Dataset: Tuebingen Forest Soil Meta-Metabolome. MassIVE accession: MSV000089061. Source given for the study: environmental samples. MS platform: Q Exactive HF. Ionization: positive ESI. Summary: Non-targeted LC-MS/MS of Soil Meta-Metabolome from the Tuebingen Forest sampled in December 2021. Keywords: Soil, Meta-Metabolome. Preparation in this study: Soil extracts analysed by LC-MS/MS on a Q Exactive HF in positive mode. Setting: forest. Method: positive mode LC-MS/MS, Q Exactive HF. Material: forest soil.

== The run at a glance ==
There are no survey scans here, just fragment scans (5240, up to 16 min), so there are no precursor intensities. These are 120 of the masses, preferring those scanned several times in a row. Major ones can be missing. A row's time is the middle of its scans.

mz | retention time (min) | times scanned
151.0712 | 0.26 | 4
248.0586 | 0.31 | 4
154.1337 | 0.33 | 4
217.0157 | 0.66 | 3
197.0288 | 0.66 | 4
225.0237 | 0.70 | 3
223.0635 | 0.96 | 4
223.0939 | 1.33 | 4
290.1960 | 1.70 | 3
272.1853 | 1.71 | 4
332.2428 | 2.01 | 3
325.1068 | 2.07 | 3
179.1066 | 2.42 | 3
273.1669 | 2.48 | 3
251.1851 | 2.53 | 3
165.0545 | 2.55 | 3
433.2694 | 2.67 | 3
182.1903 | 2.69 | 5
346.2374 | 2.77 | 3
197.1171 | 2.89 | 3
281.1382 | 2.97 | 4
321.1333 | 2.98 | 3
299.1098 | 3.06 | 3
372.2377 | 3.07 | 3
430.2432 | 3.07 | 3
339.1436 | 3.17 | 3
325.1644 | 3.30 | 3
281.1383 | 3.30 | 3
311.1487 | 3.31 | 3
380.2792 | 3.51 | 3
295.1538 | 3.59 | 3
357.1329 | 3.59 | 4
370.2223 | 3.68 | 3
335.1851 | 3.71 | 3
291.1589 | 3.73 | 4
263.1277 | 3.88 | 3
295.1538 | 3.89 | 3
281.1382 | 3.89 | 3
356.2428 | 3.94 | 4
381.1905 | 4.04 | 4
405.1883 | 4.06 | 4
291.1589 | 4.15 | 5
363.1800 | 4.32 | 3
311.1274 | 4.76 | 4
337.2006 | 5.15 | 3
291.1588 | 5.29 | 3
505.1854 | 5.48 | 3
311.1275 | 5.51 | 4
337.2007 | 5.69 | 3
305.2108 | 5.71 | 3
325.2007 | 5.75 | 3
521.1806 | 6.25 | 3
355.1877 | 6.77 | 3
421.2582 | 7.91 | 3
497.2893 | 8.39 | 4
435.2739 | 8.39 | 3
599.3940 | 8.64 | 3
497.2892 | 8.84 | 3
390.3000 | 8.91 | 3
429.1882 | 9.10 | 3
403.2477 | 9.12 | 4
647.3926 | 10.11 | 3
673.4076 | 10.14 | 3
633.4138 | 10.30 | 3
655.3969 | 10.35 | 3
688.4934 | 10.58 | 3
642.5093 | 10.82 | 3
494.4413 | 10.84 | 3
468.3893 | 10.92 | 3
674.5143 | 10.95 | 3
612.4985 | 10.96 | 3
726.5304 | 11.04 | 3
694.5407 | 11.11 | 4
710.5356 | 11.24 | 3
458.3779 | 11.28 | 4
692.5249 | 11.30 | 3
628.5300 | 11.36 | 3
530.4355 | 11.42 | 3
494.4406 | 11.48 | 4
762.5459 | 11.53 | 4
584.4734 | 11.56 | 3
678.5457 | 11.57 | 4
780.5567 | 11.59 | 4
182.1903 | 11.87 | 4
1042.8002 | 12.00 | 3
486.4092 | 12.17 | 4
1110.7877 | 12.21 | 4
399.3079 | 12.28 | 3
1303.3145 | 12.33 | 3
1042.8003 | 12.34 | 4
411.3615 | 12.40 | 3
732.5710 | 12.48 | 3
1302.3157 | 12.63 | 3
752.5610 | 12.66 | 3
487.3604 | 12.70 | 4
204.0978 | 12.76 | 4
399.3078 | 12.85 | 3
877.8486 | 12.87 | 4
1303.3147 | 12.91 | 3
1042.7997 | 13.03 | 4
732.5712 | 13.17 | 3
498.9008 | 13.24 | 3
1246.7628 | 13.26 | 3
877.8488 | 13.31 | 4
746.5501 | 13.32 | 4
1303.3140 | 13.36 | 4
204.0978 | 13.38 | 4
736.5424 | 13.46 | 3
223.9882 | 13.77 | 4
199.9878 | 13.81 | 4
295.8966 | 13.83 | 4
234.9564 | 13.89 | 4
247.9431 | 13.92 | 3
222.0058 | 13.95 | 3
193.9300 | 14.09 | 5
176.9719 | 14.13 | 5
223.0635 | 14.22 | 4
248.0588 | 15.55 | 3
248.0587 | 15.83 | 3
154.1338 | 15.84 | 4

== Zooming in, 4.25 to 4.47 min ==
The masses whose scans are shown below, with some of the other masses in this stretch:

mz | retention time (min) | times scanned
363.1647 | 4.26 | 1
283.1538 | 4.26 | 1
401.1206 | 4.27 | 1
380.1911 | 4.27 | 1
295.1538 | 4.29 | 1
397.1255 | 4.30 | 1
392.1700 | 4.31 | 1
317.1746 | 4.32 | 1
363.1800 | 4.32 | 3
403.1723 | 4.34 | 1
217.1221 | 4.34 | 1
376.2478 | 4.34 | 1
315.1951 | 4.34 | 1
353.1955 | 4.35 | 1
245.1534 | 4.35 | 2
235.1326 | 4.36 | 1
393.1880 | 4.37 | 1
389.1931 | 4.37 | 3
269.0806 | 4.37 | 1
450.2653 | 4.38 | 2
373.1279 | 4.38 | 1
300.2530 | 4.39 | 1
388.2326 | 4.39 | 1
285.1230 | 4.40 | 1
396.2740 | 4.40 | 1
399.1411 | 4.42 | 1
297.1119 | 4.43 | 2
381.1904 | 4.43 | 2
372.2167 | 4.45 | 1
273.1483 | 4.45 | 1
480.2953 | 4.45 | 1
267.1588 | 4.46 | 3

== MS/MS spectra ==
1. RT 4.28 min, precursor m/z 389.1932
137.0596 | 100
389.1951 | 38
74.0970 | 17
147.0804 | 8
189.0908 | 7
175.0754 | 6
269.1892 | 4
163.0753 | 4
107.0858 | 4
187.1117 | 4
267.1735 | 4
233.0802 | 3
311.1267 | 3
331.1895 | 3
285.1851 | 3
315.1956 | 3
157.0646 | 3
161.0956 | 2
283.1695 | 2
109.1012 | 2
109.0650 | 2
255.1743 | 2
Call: Best ion formula, uncertain: C20H30NaO6+. A better scan would help confirm this. Estimated probability 0.70.
Fragment ions: 389.1951 C20H30NaO6+ precursor; 189.0908 C12H13O2+; 175.0754 C11H11O2+; 137.0596 C8H9O2+

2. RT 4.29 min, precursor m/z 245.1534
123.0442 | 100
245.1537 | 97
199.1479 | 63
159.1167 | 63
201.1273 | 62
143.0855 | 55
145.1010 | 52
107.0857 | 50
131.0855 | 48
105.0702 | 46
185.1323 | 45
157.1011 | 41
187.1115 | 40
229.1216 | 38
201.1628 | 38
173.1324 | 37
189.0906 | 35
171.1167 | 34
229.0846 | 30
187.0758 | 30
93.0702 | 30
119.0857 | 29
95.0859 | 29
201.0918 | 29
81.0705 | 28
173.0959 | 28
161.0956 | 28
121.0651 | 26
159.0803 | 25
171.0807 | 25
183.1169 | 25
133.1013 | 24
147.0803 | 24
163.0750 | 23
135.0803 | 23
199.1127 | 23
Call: Ion formula C16H21O2+; adduct and structure open. Estimated probability 0.99.
Fragment ions: 245.1537 C16H21O2+ precursor; 229.1216 C15H17O2+ (loss of CH4); 201.1273 C14H17O+ (loss of C2H4O); 201.0918 C13H13O2+ (loss of C3H8); 199.1479 C15H19+ (loss of CH2O2); 199.1127 C14H15O+ (loss of C2H6O); 189.0906 C12H13O2+ (loss of C4H8); 187.1115 C13H15O+ (loss of C3H6O); 187.0758 C12H11O2+ (loss of C4H10); 185.1323 C14H17+ (loss of C2H4O2); 183.1169 C14H15+ (loss of C2H6O2); 173.0959 C12H13O+ (loss of C4H8O); 171.0807 C12H11O+ (loss of C4H10O); 163.0750 C10H11O2+ (loss of C6H10); 161.0956 C11H13O+ (loss of C5H8O); 159.0803 C11H11O+ (loss of C5H10O); 143.0855 C11H11+ (loss of C5H10O2); 135.0803 C9H11O+ (loss of C7H10O); 123.0442 C7H7O2+ (loss of C9H14); 121.0651 C8H9O+ (loss of C8H12O); 119.0857 C9H11+ (loss of C7H10O2); 107.0857 C8H11+ (loss of C8H10O2); 105.0702 C8H9+ (loss of C8H12O2); 95.0859 C7H11+ (loss of C9H10O2); 93.0702 C7H9+ (loss of C9H12O2); 81.0705 C6H9+ (loss of C10H12O2)

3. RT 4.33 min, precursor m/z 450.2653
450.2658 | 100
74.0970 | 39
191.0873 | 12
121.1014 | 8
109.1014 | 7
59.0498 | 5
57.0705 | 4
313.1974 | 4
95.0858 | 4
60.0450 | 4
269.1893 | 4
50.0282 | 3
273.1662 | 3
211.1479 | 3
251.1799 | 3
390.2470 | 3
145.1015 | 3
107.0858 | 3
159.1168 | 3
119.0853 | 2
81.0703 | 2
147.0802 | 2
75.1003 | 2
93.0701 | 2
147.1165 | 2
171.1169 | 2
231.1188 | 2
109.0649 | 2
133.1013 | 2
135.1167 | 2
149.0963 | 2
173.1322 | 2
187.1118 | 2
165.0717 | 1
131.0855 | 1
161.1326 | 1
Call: Fragments with one fitting formula: 119.0853 C9H11+, 109.1014 C8H13+, 107.0858 C8H11+, 95.0858 C7H11+, 81.0703 C6H9+.

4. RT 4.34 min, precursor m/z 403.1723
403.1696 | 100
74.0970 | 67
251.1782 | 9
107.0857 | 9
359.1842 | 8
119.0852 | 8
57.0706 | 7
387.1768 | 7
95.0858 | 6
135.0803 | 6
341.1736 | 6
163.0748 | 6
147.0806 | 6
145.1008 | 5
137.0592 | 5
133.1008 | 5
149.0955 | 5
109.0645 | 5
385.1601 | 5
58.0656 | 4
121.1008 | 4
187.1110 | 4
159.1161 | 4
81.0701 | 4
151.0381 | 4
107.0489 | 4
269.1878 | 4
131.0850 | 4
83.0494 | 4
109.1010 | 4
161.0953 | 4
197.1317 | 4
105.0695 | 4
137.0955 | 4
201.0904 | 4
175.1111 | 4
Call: Precursor loses CO2 to 359.1842. Fragments with one fitting formula: 135.0803 C9H11O+, 119.0852 C9H11+, 109.1010 C8H13+, 109.0645 C7H9O+, 107.0857 C8H11+, 107.0489 C7H7O+, 95.0858 C7H11+, 83.0494 C5H7O+, 81.0701 C6H9+, 74.0970 C4H12N+, 58.0656 C3H8N+.

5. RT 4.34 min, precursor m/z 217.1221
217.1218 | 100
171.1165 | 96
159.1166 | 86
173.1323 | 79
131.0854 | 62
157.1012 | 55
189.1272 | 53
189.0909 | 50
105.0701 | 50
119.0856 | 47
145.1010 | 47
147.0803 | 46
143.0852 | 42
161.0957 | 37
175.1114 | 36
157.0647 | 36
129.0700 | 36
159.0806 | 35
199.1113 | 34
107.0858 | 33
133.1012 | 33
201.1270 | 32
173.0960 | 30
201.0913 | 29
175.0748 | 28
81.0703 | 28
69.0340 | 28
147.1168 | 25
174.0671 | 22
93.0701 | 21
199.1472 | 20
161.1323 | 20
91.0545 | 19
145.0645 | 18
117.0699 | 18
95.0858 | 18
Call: Ion formula C14H17O2+; adduct and structure open. Estimated probability 1.00.
Fragment ions: 217.1218 C14H17O2+ precursor; 201.0913 C13H13O2+ (loss of CH4); 199.1113 C14H15O+ (loss of H2O); 189.1272 C13H17O+ (loss of CO); 189.0909 C12H13O2+ (loss of C2H4); 175.1114 C12H15O+ (loss of C2H2O); 175.0748 C11H11O2+ (loss of C3H6); 174.0671 C11H10O2+•; 173.0960 C12H13O+ (loss of C2H4O); 161.1323 C12H17+ (loss of C2O2); 161.0957 C11H13O+ (loss of C3H4O); 159.0806 C11H11O+ (loss of C3H6O); 157.0647 C11H9O+ (loss of C3H8O); 145.0645 C10H9O+ (loss of C4H8O); 143.0852 C11H11+ (loss of C3H6O2); 129.0700 C10H9+ (loss of C4H8O2); 119.0856 C9H11+ (loss of C5H6O2); 117.0699 C9H9+ (loss of C5H8O2); 107.0858 C8H11+ (loss of C6H6O2); 105.0701 C8H9+ (loss of C6H8O2); 95.0858 C7H11+ (loss of C7H6O2); 93.0701 C7H9+ (loss of C7H8O2); 91.0545 C7H7+ (loss of C7H10O2); 81.0703 C6H9+ (loss of C8H8O2); 69.0340 C4H5O+ (loss of C10H12O)

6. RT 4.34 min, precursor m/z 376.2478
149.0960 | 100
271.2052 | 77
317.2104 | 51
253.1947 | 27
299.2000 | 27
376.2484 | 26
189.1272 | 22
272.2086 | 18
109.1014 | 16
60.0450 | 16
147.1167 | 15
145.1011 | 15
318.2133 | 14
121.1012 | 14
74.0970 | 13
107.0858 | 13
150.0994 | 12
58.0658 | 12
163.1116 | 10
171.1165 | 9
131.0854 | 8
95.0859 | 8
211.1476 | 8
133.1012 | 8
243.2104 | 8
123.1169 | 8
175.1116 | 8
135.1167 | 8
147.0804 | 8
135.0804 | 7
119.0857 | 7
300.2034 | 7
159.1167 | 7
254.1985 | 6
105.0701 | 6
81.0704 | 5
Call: Ion formula C22H34NO4+; adduct and structure open. Estimated probability 0.99. Class: Prenol lipids.
Fragment ions: 376.2484 C22H34NO4+ precursor; 299.2000 C20H27O2+ (loss of C2H7NO2); 271.2052 C19H27O+ (loss of C3H7NO3); 253.1947 C19H25+ (loss of C3H9NO4); 243.2104 C18H27+ (loss of C4H7NO4); 211.1476 C16H19+ (loss of C6H15NO4); 189.1272 C13H17O+ (loss of C9H17NO3); 175.1116 C12H15O+; 163.1116 C11H15O+; 135.0804 C9H11O+; 123.1169 C9H15+; 119.0857 C9H11+; 109.1014 C8H13+; 107.0858 C8H11+; 105.0701 C8H9+; 95.0859 C7H11+; 81.0704 C6H9+; 74.0970 C4H12N+; 60.0450 C2H6NO+; 58.0658 C3H8N+

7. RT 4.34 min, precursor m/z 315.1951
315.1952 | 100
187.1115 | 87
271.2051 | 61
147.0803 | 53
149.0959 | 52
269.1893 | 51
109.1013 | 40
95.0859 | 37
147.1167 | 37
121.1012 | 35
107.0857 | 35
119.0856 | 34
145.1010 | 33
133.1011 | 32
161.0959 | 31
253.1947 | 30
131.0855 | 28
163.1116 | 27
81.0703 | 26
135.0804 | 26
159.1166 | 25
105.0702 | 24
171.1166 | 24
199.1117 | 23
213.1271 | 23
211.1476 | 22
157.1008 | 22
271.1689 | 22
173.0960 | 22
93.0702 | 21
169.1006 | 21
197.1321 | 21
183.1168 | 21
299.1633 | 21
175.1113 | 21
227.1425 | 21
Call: Ion C20H27O3+, likely [M+H]+ of C20H26O3; structure open. Estimated probability 0.70. Class: Prenol lipids.
Fragment ions: 315.1952 C20H27O3+ precursor; 271.2051 C19H27O+ (loss of CO2); 271.1689 C18H23O2+ (loss of C2H4O); 269.1893 C19H25O+ (loss of CH2O2); 253.1947 C19H25+ (loss of CH2O3); 227.1425 C16H19O+ (loss of C4H8O2); 213.1271 C15H17O+ (loss of C5H10O2); 211.1476 C16H19+ (loss of C4H8O3); 199.1117 C14H15O+ (loss of C6H12O2); 197.1321 C15H17+ (loss of C5H10O3); 187.1115 C13H15O+ (loss of C7H12O2); 183.1168 C14H15+ (loss of C6H12O3); 175.1113 C12H15O+ (loss of C8H12O2); 173.0960 C12H13O+ (loss of C8H14O2); 169.1006 C13H13+ (loss of C7H14O3); 163.1116 C11H15O+ (loss of C9H12O2); 161.0959 C11H13O+ (loss of C9H14O2); 135.0804 C9H11O+ (loss of C11H16O2); 119.0856 C9H11+ (loss of C11H16O3); 109.1013 C8H13+; 107.0857 C8H11+; 105.0702 C8H9+; 95.0859 C7H11+; 93.0702 C7H9+; 81.0703 C6H9+

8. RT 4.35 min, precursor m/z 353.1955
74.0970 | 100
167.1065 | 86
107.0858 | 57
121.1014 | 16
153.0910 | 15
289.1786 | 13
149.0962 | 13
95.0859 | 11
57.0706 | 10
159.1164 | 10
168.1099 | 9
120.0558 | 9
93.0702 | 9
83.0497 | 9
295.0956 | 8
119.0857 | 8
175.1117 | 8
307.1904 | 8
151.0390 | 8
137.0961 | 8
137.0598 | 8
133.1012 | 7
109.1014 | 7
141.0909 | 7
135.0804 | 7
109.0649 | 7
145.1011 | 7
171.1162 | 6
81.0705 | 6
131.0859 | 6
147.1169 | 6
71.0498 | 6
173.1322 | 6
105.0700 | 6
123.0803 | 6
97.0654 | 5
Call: Ion C19H29O6+, likely [M+H]+ of C19H28O6; structure open. Estimated probability 0.85.
Fragment ions: 307.1904 C18H27O4+ (loss of CH2O2); 175.1117 C12H15O+ (loss of C7H14O5); 167.1065 C10H15O2+ (loss of C9H14O4); 153.0910 C9H13O2+; 151.0390 C8H7O3+; 141.0909 C8H13O2+; 137.0961 C9H13O+; 137.0598 C8H9O2+; 135.0804 C9H11O+; 123.0803 C8H11O+; 119.0857 C9H11+; 109.1014 C8H13+; 109.0649 C7H9O+; 107.0858 C8H11+; 105.0700 C8H9+; 97.0654 C6H9O+; 95.0859 C7H11+; 93.0702 C7H9+; 83.0497 C5H7O+; 81.0705 C6H9+; 71.0498 C4H7O+; 57.0706 C4H9+

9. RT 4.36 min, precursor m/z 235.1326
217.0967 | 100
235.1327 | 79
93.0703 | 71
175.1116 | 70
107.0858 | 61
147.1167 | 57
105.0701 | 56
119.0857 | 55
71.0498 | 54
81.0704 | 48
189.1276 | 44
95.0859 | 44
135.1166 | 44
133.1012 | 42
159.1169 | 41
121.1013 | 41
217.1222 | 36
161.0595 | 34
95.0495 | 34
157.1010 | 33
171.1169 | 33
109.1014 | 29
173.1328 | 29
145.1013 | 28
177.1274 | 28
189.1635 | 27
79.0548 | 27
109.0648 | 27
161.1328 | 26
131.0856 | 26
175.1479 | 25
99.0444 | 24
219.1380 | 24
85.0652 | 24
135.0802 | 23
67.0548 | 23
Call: Ion formula C14H19O3+; adduct and structure open. Estimated probability 0.99.
Fragment ions: 235.1327 C14H19O3+ precursor; 217.1222 C14H17O2+ (loss of H2O); 189.1276 C13H17O+ (loss of CH2O2); 177.1274 C12H17O+ (loss of C2H2O2); 175.1116 C12H15O+ (loss of C2H4O2); 161.1328 C12H17+ (loss of C2H2O3); 161.0595 C10H9O2+ (loss of C4H10O); 135.0802 C9H11O+ (loss of C5H8O2); 119.0857 C9H11+ (loss of C5H8O3); 109.1014 C8H13+ (loss of C6H6O3); 109.0648 C7H9O+ (loss of C7H10O2); 107.0858 C8H11+ (loss of C6H8O3); 105.0701 C8H9+ (loss of C6H10O3); 99.0444 C5H7O2+ (loss of C9H12O); 95.0859 C7H11+ (loss of C7H8O3); 95.0495 C6H7O+ (loss of C8H12O2); 93.0703 C7H9+ (loss of C7H10O3); 85.0652 C5H9O+ (loss of C9H10O2); 81.0704 C6H9+ (loss of C8H10O3); 79.0548 C6H7+ (loss of C8H12O3); 71.0498 C4H7O+ (loss of C10H12O2); 67.0548 C5H7+ (loss of C9H12O3)

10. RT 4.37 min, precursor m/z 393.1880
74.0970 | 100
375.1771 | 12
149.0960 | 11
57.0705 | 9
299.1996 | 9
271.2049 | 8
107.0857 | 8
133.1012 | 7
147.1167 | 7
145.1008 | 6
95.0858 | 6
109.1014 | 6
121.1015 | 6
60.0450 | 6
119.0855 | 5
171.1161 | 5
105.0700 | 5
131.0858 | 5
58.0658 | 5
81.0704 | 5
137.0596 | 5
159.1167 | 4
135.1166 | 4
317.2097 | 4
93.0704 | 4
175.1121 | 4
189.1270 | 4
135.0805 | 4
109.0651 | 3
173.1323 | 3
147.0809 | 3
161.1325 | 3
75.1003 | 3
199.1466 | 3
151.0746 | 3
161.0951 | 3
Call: Precursor loses H2O to 375.1771. Fragments with one fitting formula: 119.0855 C9H11+, 109.1014 C8H13+, 107.0857 C8H11+, 95.0858 C7H11+, 74.0970 C4H12N+.

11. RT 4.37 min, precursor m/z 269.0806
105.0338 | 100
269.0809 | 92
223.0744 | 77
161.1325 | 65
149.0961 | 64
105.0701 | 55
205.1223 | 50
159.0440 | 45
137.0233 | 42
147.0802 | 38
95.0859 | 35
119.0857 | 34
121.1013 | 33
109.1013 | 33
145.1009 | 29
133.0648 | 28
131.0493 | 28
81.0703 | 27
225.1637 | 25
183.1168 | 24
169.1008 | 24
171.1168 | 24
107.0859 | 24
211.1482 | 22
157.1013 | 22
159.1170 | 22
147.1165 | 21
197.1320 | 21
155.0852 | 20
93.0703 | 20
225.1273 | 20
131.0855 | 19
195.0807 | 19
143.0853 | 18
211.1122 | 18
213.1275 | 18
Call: Ion C16H13O4+, likely [M+H]+ of C16H12O4; structure open.

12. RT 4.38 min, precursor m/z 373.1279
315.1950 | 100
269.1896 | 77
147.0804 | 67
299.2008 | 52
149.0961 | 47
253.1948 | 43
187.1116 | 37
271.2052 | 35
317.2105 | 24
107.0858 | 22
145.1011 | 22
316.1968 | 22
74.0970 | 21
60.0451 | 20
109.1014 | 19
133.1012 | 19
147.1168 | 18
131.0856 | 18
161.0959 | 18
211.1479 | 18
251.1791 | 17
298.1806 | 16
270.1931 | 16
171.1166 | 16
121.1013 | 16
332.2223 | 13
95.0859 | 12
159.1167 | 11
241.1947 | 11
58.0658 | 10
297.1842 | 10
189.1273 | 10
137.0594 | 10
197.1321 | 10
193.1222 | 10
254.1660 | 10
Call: Fragments with one fitting formula: 161.0959 C11H13O+, 109.1014 C8H13+, 107.0858 C8H11+, 95.0859 C7H11+.

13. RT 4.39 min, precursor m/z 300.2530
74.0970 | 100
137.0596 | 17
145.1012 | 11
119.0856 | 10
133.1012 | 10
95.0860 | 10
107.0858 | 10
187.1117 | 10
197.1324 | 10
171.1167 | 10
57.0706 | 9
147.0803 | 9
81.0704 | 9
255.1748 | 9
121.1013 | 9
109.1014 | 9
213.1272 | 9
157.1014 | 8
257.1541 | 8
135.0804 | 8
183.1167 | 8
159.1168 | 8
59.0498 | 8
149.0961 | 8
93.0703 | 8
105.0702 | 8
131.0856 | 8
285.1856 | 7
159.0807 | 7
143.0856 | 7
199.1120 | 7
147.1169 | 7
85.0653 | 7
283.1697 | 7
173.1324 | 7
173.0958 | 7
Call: Best ion formula, uncertain: C17H34NO3+. Estimated probability 0.77.
Fragment ions: 143.0856 C11H11+; 137.0596 C8H9O2+; 135.0804 C9H11O+; 119.0856 C9H11+; 109.1014 C8H13+ (loss of C9H21NO3); 107.0858 C8H11+; 105.0702 C8H9+; 95.0860 C7H11+; 93.0703 C7H9+; 85.0653 C5H9O+; 81.0704 C6H9+; 59.0498 C3H7O+; 57.0706 C4H9+

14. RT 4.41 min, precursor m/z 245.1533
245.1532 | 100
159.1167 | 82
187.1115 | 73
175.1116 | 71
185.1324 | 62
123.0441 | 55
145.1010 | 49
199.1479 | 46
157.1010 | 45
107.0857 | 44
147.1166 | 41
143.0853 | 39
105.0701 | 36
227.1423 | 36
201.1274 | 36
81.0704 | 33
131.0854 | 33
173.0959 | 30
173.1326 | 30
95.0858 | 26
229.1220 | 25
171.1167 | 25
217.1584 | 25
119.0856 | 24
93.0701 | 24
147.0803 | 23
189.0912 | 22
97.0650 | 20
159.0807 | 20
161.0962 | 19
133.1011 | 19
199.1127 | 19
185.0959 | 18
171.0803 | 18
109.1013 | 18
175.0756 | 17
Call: Ion formula C16H21O2+; adduct and structure open. Estimated probability 1.00.
Fragment ions: 245.1532 C16H21O2+ precursor; 229.1220 C15H17O2+ (loss of CH4); 227.1423 C16H19O+ (loss of H2O); 217.1584 C15H21O+ (loss of CO); 201.1274 C14H17O+ (loss of C2H4O); 199.1479 C15H19+ (loss of CH2O2); 199.1127 C14H15O+ (loss of C2H6O); 189.0912 C12H13O2+ (loss of C4H8); 187.1115 C13H15O+ (loss of C3H6O); 185.1324 C14H17+ (loss of C2H4O2); 185.0959 C13H13O+ (loss of C3H8O); 175.1116 C12H15O+ (loss of C4H6O); 175.0756 C11H11O2+ (loss of C5H10); 173.0959 C12H13O+ (loss of C4H8O); 171.0803 C12H11O+ (loss of C4H10O); 161.0962 C11H13O+ (loss of C5H8O); 159.0807 C11H11O+ (loss of C5H10O); 143.0853 C11H11+ (loss of C5H10O2); 123.0441 C7H7O2+ (loss of C9H14); 119.0856 C9H11+ (loss of C7H10O2); 109.1013 C8H13+ (loss of C8H8O2); 107.0857 C8H11+ (loss of C8H10O2); 105.0701 C8H9+ (loss of C8H12O2); 97.0650 C6H9O+ (loss of C10H12O); 95.0858 C7H11+ (loss of C9H10O2); 93.0701 C7H9+ (loss of C9H12O2); 81.0704 C6H9+ (loss of C10H12O2)

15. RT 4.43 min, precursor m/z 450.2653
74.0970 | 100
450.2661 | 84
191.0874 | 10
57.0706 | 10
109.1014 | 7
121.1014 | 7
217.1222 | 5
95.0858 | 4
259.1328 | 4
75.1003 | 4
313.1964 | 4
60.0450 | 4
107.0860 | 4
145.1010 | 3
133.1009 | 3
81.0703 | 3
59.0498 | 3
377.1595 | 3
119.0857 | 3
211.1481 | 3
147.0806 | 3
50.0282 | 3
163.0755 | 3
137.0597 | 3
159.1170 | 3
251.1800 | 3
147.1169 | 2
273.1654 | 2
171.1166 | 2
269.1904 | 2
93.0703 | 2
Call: Fragments with one fitting formula: 109.1014 C8H13+.

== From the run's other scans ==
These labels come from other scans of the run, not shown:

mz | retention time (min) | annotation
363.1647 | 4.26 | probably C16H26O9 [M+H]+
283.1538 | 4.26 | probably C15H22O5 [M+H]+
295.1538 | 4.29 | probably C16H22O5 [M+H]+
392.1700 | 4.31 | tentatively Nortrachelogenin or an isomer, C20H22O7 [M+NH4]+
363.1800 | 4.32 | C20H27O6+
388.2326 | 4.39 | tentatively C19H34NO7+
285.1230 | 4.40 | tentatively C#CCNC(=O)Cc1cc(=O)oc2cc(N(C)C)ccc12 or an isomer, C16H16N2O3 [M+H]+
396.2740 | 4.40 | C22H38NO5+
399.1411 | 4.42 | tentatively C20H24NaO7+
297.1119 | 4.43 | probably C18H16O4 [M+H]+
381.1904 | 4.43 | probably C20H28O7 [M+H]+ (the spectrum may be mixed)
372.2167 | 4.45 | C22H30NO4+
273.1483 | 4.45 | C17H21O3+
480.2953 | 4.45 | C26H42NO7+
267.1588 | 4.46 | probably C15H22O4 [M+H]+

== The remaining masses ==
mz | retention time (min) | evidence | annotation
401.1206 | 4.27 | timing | probably [M+K]+ of the molecule that gives 363.1647 (C16H26O9)
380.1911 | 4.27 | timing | probably [M+NH4]+ of the molecule that gives 363.1647 (C16H26O9)
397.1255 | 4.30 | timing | probably [M+Na]+ of the molecule that gives 392.1700 (tentatively Nortrachelogenin or an isomer)
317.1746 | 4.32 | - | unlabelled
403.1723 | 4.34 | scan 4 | unlabelled
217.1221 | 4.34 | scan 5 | C14H17O2+
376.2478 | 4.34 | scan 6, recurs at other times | C22H34NO4+ (perhaps background, or a peak's tail)
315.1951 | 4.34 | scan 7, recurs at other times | probably C20H26O3 [M+H]+ (perhaps background, or a peak's tail)
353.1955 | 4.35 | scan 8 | probably C19H28O6 [M+H]+
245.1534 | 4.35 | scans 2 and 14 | C16H21O2+
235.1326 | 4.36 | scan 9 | C14H19O3+
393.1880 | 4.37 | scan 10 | unlabelled
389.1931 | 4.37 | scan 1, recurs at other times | tentatively C20H30NaO6+ (perhaps background, or a peak's tail)
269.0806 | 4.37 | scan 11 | probably C16H12O4 [M+H]+
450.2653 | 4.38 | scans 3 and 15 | unlabelled
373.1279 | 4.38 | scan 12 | unlabelled
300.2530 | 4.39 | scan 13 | tentatively C17H34NO3+

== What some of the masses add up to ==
- At 4.26 min, 3 masses probably come from one molecule, C16H26O9: 363.1647 [M+H]+, 380.1911 [M+NH4]+ and 401.1206 [M+K]+.
- At 4.31 min, 2 masses probably come from one molecule, tentatively Nortrachelogenin or an isomer (C20H22O7): 392.1700 [M+NH4]+ and 397.1255 [M+Na]+.